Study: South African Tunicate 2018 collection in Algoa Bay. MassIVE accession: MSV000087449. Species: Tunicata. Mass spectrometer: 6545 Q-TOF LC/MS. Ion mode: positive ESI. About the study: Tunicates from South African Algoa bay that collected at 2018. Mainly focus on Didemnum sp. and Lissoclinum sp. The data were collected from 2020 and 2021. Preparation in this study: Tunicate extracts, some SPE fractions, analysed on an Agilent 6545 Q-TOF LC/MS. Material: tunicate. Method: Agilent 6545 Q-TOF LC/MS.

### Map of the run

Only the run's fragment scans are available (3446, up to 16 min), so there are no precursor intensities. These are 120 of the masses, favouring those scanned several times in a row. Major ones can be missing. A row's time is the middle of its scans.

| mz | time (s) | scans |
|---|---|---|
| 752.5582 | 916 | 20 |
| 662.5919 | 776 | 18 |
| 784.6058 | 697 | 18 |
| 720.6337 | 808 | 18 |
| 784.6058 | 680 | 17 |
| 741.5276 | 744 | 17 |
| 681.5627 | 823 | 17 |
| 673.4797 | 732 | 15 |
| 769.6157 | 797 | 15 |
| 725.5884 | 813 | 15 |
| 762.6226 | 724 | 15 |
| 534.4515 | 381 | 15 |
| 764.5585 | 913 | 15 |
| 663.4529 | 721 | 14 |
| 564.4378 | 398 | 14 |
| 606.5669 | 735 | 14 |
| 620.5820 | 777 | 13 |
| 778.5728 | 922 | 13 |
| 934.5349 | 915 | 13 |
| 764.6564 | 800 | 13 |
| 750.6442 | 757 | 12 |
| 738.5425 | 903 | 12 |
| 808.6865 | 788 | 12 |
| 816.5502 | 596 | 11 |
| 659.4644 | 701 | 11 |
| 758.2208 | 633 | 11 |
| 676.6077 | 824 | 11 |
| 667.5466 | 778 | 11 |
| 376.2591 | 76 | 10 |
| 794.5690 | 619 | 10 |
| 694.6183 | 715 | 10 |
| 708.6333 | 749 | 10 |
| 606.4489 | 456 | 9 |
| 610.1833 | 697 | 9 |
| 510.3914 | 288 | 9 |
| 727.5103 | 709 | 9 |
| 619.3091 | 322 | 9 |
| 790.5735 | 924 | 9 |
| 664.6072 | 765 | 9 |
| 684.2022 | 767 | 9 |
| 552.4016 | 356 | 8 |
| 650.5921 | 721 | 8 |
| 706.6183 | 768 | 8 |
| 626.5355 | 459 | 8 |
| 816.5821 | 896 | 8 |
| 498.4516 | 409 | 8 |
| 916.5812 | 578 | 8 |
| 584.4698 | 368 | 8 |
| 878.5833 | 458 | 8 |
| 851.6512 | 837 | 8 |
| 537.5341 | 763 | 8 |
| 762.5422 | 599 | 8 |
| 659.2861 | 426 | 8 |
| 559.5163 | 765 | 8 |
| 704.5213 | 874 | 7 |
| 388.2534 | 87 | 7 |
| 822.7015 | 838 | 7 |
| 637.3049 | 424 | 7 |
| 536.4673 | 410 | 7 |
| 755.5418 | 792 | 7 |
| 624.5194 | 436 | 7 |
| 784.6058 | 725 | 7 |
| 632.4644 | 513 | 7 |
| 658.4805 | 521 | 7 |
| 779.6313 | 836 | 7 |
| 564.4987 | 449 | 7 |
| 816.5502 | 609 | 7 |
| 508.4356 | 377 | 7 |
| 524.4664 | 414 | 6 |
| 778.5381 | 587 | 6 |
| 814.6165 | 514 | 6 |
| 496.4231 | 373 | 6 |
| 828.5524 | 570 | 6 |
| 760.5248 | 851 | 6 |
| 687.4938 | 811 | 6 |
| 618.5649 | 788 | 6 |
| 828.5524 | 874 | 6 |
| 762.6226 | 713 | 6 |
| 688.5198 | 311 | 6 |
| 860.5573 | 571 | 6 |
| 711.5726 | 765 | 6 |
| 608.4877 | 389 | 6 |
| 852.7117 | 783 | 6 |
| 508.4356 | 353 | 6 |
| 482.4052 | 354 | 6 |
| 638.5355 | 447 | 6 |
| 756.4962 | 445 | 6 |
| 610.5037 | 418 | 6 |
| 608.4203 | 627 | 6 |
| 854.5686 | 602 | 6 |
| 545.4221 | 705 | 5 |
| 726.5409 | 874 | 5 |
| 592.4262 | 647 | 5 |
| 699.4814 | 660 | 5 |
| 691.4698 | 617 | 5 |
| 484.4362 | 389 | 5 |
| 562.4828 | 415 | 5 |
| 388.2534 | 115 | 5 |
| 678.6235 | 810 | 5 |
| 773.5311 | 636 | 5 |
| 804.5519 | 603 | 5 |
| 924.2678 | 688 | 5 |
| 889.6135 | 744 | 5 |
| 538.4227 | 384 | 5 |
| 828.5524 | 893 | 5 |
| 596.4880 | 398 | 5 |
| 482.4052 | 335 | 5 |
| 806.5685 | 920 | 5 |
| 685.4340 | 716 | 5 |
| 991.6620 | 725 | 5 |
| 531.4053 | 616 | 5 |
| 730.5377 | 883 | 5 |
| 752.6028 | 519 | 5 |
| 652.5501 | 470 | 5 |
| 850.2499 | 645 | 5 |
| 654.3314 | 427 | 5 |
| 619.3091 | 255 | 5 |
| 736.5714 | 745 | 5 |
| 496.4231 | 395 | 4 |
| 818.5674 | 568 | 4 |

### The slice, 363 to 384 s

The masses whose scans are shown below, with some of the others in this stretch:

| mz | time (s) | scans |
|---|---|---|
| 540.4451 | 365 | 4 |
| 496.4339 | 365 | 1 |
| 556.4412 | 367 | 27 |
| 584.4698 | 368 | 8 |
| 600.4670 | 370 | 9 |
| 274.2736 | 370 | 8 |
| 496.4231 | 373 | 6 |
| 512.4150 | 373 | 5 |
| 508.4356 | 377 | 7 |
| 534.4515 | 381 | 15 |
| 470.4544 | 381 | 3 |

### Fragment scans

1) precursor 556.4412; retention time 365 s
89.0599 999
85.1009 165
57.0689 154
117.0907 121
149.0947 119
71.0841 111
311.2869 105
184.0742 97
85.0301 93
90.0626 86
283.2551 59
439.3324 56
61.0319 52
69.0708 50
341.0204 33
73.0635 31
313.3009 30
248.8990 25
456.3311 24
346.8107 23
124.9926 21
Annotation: [M+NH4]+ of C28H58O9; a weak lead is Octaethylene glycol monododecyl ether, CCCCCCCCCCCCOCCOCCOCCOCCOCCOCCOCCOCCO or something close to it. Estimated probability 0.70. Class: Organooxygen compounds. This scan alone may not settle the call.
Annotated peaks: 117.0907 = C6H13O2+ | 89.0599 = C4H9O2+ | 85.1009 = C6H13+ | 69.0708 = C5H9+ | 57.0689 = C4H9+

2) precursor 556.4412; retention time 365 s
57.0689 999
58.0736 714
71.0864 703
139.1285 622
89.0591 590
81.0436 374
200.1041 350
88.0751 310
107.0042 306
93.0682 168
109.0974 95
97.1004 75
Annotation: Ion formula probably C28H62NO9+. Estimated probability 0.71.
Annotated peaks: 97.1004 = C7H13+ | 89.0591 = C4H9O2+ | 71.0864 = C5H11+ | 57.0689 = C4H9+

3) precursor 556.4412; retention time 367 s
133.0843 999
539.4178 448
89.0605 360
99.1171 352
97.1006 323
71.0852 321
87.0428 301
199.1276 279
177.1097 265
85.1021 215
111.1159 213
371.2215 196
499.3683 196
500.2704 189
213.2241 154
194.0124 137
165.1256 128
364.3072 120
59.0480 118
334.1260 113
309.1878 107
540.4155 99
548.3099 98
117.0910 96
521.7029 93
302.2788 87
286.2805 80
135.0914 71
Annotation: C28H62NO9+; most likely C28H58O9 as [M+NH4]+. No structure assigned.

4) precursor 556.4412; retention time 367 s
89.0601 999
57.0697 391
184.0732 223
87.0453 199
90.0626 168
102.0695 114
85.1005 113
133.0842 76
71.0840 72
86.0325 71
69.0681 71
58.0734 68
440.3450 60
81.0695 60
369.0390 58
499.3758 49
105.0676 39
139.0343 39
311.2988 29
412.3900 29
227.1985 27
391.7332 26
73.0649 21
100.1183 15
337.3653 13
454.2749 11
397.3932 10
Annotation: C28H62NO9+; most likely C28H58O9 as [M+NH4]+. No structure assigned. This scan alone may not settle the call. Estimated probability 0.93.
Annotated peaks: 89.0601 = C4H9O2+ | 85.1005 = C6H13+ | 81.0695 = C6H9+ | 57.0697 = C4H9+
Chance of each structure for C28H58O9 [M+NH4]+: Octaethylene glycol monododecyl ether, CCCCCCCCCCCCOCCOCCOCCOCCOCCOCCOCCOCCO 0.45 | CCCCCCOCCOCCOCCOCCOCCOCCOCCOCCOCCCCCC 0.03 | other 0.52

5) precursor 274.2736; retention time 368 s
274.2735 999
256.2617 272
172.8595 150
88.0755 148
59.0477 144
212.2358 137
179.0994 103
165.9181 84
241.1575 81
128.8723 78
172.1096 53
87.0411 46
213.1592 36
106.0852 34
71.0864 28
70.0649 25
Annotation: C16H36NO2+; most likely C16H35NO2 as [M+H]+. No structure assigned.

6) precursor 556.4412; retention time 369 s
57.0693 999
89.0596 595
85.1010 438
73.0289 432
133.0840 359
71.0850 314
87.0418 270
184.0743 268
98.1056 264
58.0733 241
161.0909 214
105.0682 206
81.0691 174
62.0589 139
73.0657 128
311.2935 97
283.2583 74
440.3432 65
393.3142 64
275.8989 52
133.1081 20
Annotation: [M+NH4]+ of C28H58O9; probably Octaethylene glycol monododecyl ether, CCCCCCCCCCCCOCCOCCOCCOCCOCCOCCOCCOCCO or a near isomer. Estimated probability 0.74. Class: Organooxygen compounds.
Annotated peaks: 89.0596 = C4H9O2+ | 85.1010 = C6H13+ | 81.0691 = C6H9+ | 73.0657 = C4H9O+ | 73.0289 = C3H5O2+ | 71.0850 = C5H11+ | 57.0693 = C4H9+

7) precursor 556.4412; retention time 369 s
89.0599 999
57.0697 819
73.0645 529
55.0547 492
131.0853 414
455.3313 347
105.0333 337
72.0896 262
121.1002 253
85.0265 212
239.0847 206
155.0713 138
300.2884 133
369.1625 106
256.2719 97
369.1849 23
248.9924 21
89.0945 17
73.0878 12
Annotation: Ion formula probably C28H62NO9+. Estimated probability 0.67.
Annotated peaks: 300.2884 = C18H38NO2+ | 131.0853 = C10H11+ | 121.1002 = C9H13+ | 105.0333 = C7H5O+ | 89.0599 = C4H9O2+ | 73.0645 = C4H9O+ | 57.0697 = C4H9+ | 55.0547 = C4H7+
Chance of each structure for C28H58O9 [M+NH4]+: Octaethylene glycol monododecyl ether, CCCCCCCCCCCCOCCOCCOCCOCCOCCOCCOCCOCCO 0.44 | CCCCCCOCCOCCOCCOCCOCCOCCOCCOCCOCCCCCC 0.03 | other 0.53

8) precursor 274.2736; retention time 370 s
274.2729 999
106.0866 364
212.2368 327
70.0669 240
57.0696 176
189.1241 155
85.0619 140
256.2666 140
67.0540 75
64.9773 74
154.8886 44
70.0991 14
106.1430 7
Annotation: C16H36NO2+; most likely C16H35NO2 as [M+H]+. No structure assigned. Estimated probability 0.82.
Annotated peaks: 274.2729 = C16H36NO2+ precursor | 212.2368 = C14H30N+ (loss of C2H6O2) | 106.0866 = C4H12NO2+ | 67.0540 = C5H7+ | 57.0696 = C4H9+
Chance of each structure: Lauryldiethanolamine, CCCCCCCCCCCCN(CCO)CCO as [M+H]+ 0.44 | Palmitic acid, CCCCCCCCCCCCCCCC(=O)O as [M+NH4]+ 0.05 | other 0.51

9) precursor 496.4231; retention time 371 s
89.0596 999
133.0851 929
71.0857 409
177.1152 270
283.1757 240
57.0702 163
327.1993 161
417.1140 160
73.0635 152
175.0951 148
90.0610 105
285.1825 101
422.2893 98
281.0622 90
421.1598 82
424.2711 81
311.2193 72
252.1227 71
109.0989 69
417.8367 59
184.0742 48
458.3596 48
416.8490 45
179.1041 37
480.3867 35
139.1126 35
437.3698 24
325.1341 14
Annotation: Ion formula C26H58NO7+; adduct and structure open. Estimated probability 0.99. Class: Organooxygen compounds.
Annotated peaks: 283.1757 = C12H27O7+ | 177.1152 = C11H15NO+• | 71.0857 = C5H11+ | 57.0702 = C4H9+

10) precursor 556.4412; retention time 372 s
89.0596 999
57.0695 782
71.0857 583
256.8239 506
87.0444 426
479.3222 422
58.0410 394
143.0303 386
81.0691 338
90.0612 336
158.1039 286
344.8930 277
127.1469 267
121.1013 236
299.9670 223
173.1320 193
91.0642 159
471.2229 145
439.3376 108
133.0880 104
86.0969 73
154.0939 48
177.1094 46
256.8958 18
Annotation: C28H62NO9+; most likely C28H58O9 as [M+NH4]+. No structure assigned. Estimated probability 1.00. Class: Organooxygen compounds.
Annotated peaks: 173.1320 = C13H17+ | 121.1013 = C9H13+ | 89.0596 = C4H9O2+ | 87.0444 = C4H7O2+ | 81.0691 = C6H9+ | 71.0857 = C5H11+ | 57.0695 = C4H9+
Chance of each structure for C28H58O9 [M+NH4]+: Octaethylene glycol monododecyl ether, CCCCCCCCCCCCOCCOCCOCCOCCOCCOCCOCCOCCO 0.45 | CCCCCCCCOCCOCCOCCOCCOCCOCCOCCOCCOCCCC 0.06 | CCCCCCOCCOCCOCCOCCOCCOCCOCCOCCOCCCCCC 0.03 | other 0.46

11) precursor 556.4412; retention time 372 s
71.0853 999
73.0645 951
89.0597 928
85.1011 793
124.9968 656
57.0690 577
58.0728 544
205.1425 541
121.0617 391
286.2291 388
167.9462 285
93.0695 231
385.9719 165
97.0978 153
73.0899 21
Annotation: C28H62NO9+; most likely C28H58O9 as [M+NH4]+. No structure assigned. Estimated probability 0.95.
Annotated peaks: 286.2291 = C20H30O+• | 205.1425 = C10H21O4+ | 93.0695 = C7H9+ | 89.0597 = C4H9O2+ | 85.1011 = C6H13+ | 73.0645 = C4H9O+ | 71.0853 = C5H11+ | 57.0690 = C4H9+
Chance of each structure for C28H58O9 [M+NH4]+: Octaethylene glycol monododecyl ether, CCCCCCCCCCCCOCCOCCOCCOCCOCCOCCOCCOCCO 0.45 | CCCCCCCCCCCCC(O)COCCOCCOCCOCCOCCOCCOCCO 0.04 | other 0.51

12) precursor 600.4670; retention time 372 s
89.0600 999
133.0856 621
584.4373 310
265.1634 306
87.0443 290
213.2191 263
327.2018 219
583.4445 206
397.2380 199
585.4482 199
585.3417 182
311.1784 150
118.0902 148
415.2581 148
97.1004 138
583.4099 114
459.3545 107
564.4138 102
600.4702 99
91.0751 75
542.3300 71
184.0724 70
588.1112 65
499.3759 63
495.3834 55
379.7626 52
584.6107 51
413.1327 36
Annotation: Ion formula C30H66NO10+; adduct and structure open. Estimated probability 1.00. Class: Organooxygen compounds.
Annotated peaks: 600.4702 = C30H66NO10+ precursor | 584.4373 = C29H62NO10+ (loss of CH4) | 583.4445 = C30H63O10+ (loss of NH3) | 327.2018 = C14H31O8+ | 265.1634 = C12H25O6+ | 133.0856 = C6H13O3+ | 97.1004 = C7H13+ | 91.0751 = C4H11O2+ | 89.0600 = C4H9O2+ | 87.0443 = C4H7O2+

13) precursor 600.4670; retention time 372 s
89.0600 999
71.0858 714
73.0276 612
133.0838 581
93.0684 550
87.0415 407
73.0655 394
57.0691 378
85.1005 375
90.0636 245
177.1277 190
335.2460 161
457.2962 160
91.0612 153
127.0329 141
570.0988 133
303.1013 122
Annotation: Polidocanol, CCCCCCCCCCCCOCCOCCOCCOCCOCCOCCOCCOCCOCCO or a close isomer (C30H62O10, [M+NH4]+). Estimated probability 1.00. Class: Organooxygen compounds.
Annotated peaks: 177.1277 = C12H17O+ | 89.0600 = C4H9O2+ | 85.1005 = C6H13+ | 73.0655 = C4H9O+ | 73.0276 = C3H5O2+ | 71.0858 = C5H11+ | 57.0691 = C4H9+
Chance of each structure for C30H62O10 [M+NH4]+: Polidocanol, CCCCCCCCCCCCOCCOCCOCCOCCOCCOCCOCCOCCOCCO 0.44 | CCCCCCCCCCCCC(O)COCCOCCOCCOCCOCCOCCOCCOCCO 0.03 | other 0.53

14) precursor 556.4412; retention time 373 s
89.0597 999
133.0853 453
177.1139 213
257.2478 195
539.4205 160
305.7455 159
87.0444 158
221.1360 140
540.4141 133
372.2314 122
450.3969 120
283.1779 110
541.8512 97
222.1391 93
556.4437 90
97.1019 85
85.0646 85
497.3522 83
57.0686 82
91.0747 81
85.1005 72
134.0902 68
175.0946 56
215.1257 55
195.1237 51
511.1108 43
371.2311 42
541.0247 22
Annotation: Ion formula C28H62NO9+; adduct and structure open. Estimated probability 0.99. Class: Organooxygen compounds.
Annotated peaks: 556.4437 = C28H62NO9+ precursor | 283.1779 = C15H25NO4+• | 257.2478 = C16H33O2+ | 177.1139 = C11H15NO+• | 133.0853 = C6H13O3+ | 97.1019 = C7H13+ | 91.0747 = C4H11O2+ | 89.0597 = C4H9O2+ | 87.0444 = C4H7O2+ | 85.1005 = C6H13+ | 85.0646 = C5H9O+

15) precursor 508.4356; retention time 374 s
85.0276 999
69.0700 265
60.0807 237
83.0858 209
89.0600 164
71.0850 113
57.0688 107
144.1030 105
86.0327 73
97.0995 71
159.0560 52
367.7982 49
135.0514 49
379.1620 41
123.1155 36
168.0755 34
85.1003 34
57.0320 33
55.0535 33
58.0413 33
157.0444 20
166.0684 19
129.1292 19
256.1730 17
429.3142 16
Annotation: C31H58NO4+; most likely C31H57NO4 as [M+H]+. No structure assigned. Estimated probability 0.92. Class: Fatty Acyls.
Annotated peaks: 85.0276 = C4H5O2+ | 83.0858 = C6H11+ | 71.0850 = C5H11+ | 69.0700 = C5H9+ | 60.0807 = C3H10N+

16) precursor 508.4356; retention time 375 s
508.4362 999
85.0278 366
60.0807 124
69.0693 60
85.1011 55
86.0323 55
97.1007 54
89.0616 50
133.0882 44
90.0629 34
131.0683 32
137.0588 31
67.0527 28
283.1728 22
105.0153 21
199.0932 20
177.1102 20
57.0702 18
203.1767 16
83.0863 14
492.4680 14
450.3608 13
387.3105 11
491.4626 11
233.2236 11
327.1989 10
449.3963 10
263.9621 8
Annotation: Likely the lipid CAR 24:2 (C31H57NO4, [M+H]+). Estimated probability 0.74.
Annotated peaks: 508.4362 = C31H58NO4+ precursor | 137.0588 = C8H9O2+ | 97.1007 = C7H13+ | 85.1011 = C6H13+ | 85.0278 = C4H5O2+ | 69.0693 = C5H9+ | 60.0807 = C3H10N+ | 57.0702 = C4H9+

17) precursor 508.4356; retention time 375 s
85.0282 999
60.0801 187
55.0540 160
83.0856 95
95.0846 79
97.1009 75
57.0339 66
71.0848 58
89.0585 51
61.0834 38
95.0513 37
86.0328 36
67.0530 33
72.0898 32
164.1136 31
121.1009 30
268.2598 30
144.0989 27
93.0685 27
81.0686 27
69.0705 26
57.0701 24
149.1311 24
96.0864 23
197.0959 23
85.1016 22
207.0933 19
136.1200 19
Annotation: C31H58NO4+; most likely C31H57NO4 as [M+H]+. No structure assigned. Estimated probability 0.92. Class: Fatty Acyls.
Annotated peaks: 97.1009 = C7H13+ | 95.0846 = C7H11+ | 85.0282 = C4H5O2+ | 83.0856 = C6H11+ | 71.0848 = C5H11+ | 60.0801 = C3H10N+ | 57.0339 = C3H5O+ | 55.0540 = C4H7+

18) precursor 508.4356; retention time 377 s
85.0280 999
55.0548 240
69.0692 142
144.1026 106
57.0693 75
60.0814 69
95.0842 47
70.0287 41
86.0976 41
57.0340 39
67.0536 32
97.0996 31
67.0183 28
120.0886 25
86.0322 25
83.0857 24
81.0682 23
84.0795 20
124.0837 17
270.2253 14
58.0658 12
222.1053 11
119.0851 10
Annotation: C31H58NO4+; most likely C31H57NO4 as [M+H]+. No structure assigned. Estimated probability 0.92. Class: Fatty Acyls.
Annotated peaks: 144.1026 = C7H14NO2+ | 85.0280 = C4H5O2+ | 70.0287 = C3H4NO+ | 69.0692 = C5H9+ | 60.0814 = C3H10N+ | 57.0693 = C4H9+ | 55.0548 = C4H7+

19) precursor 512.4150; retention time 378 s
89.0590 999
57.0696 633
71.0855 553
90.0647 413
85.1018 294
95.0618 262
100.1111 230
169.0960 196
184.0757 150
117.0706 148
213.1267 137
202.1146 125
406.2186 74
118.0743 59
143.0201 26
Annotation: Ion formula C26H58NO8+; adduct and structure open. Estimated probability 0.97. Class: Organooxygen compounds.
Annotated peaks: 213.1267 = C15H17O+ | 117.0706 = C9H9+ | 89.0590 = C4H9O2+ | 85.1018 = C6H13+ | 71.0855 = C5H11+ | 57.0696 = C4H9+

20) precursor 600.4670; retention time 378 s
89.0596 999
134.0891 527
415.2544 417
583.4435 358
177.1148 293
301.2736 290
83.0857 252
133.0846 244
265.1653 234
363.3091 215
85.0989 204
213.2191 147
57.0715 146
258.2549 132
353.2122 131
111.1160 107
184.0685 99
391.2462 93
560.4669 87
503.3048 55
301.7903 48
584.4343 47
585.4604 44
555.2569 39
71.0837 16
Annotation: Ion formula C30H66NO10+; adduct and structure open. Estimated probability 1.00. Class: Organooxygen compounds.
Annotated peaks: 584.4343 = C29H62NO10+ (loss of CH4) | 583.4435 = C30H63O10+ (loss of NH3) | 415.2544 = C18H39O10+ | 363.3091 = C20H43O5+ | 301.2736 = C18H37O3+ | 265.1653 = C12H25O6+ | 177.1148 = C11H15NO+• | 111.1160 = C8H15+ | 89.0596 = C4H9O2+ | 83.0857 = C6H11+

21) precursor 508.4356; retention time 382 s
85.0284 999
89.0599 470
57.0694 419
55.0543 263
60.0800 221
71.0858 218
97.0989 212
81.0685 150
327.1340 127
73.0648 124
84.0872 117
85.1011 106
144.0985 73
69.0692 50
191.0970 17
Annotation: C31H58NO4+; most likely C31H57NO4 as [M+H]+. No structure assigned. Estimated probability 0.91. Class: Fatty Acyls.
Annotated peaks: 85.1011 = C6H13+ | 85.0284 = C4H5O2+ | 73.0648 = C4H9O+ | 71.0858 = C5H11+ | 69.0692 = C5H9+ | 60.0800 = C3H10N+ | 57.0694 = C4H9+ | 55.0543 = C4H7+

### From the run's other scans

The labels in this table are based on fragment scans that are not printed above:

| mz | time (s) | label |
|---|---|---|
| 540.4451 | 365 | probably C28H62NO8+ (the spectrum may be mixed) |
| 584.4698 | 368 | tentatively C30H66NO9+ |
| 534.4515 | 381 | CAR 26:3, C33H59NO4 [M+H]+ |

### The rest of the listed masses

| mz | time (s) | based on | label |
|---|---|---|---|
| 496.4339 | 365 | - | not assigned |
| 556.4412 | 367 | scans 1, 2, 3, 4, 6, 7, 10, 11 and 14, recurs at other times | likely Octaethylene glycol monododecyl ether or an isomer, C28H58O9 [M+NH4]+, usually a lab contaminant (perhaps background, or a peak's tail) |
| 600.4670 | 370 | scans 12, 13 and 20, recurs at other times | Polidocanol or an isomer, C30H62O10 [M+NH4]+, usually a lab contaminant (perhaps background, or a peak's tail) |
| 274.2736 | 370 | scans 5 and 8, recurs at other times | probably C16H35NO2 [M+H]+ (perhaps background, or a peak's tail) |
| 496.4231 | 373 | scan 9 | C26H58NO7+ |
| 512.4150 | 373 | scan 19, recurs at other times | C26H58NO8+ (perhaps background, or a peak's tail) |
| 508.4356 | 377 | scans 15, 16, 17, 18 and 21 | likely CAR 24:2, C31H57NO4 [M+H]+ |
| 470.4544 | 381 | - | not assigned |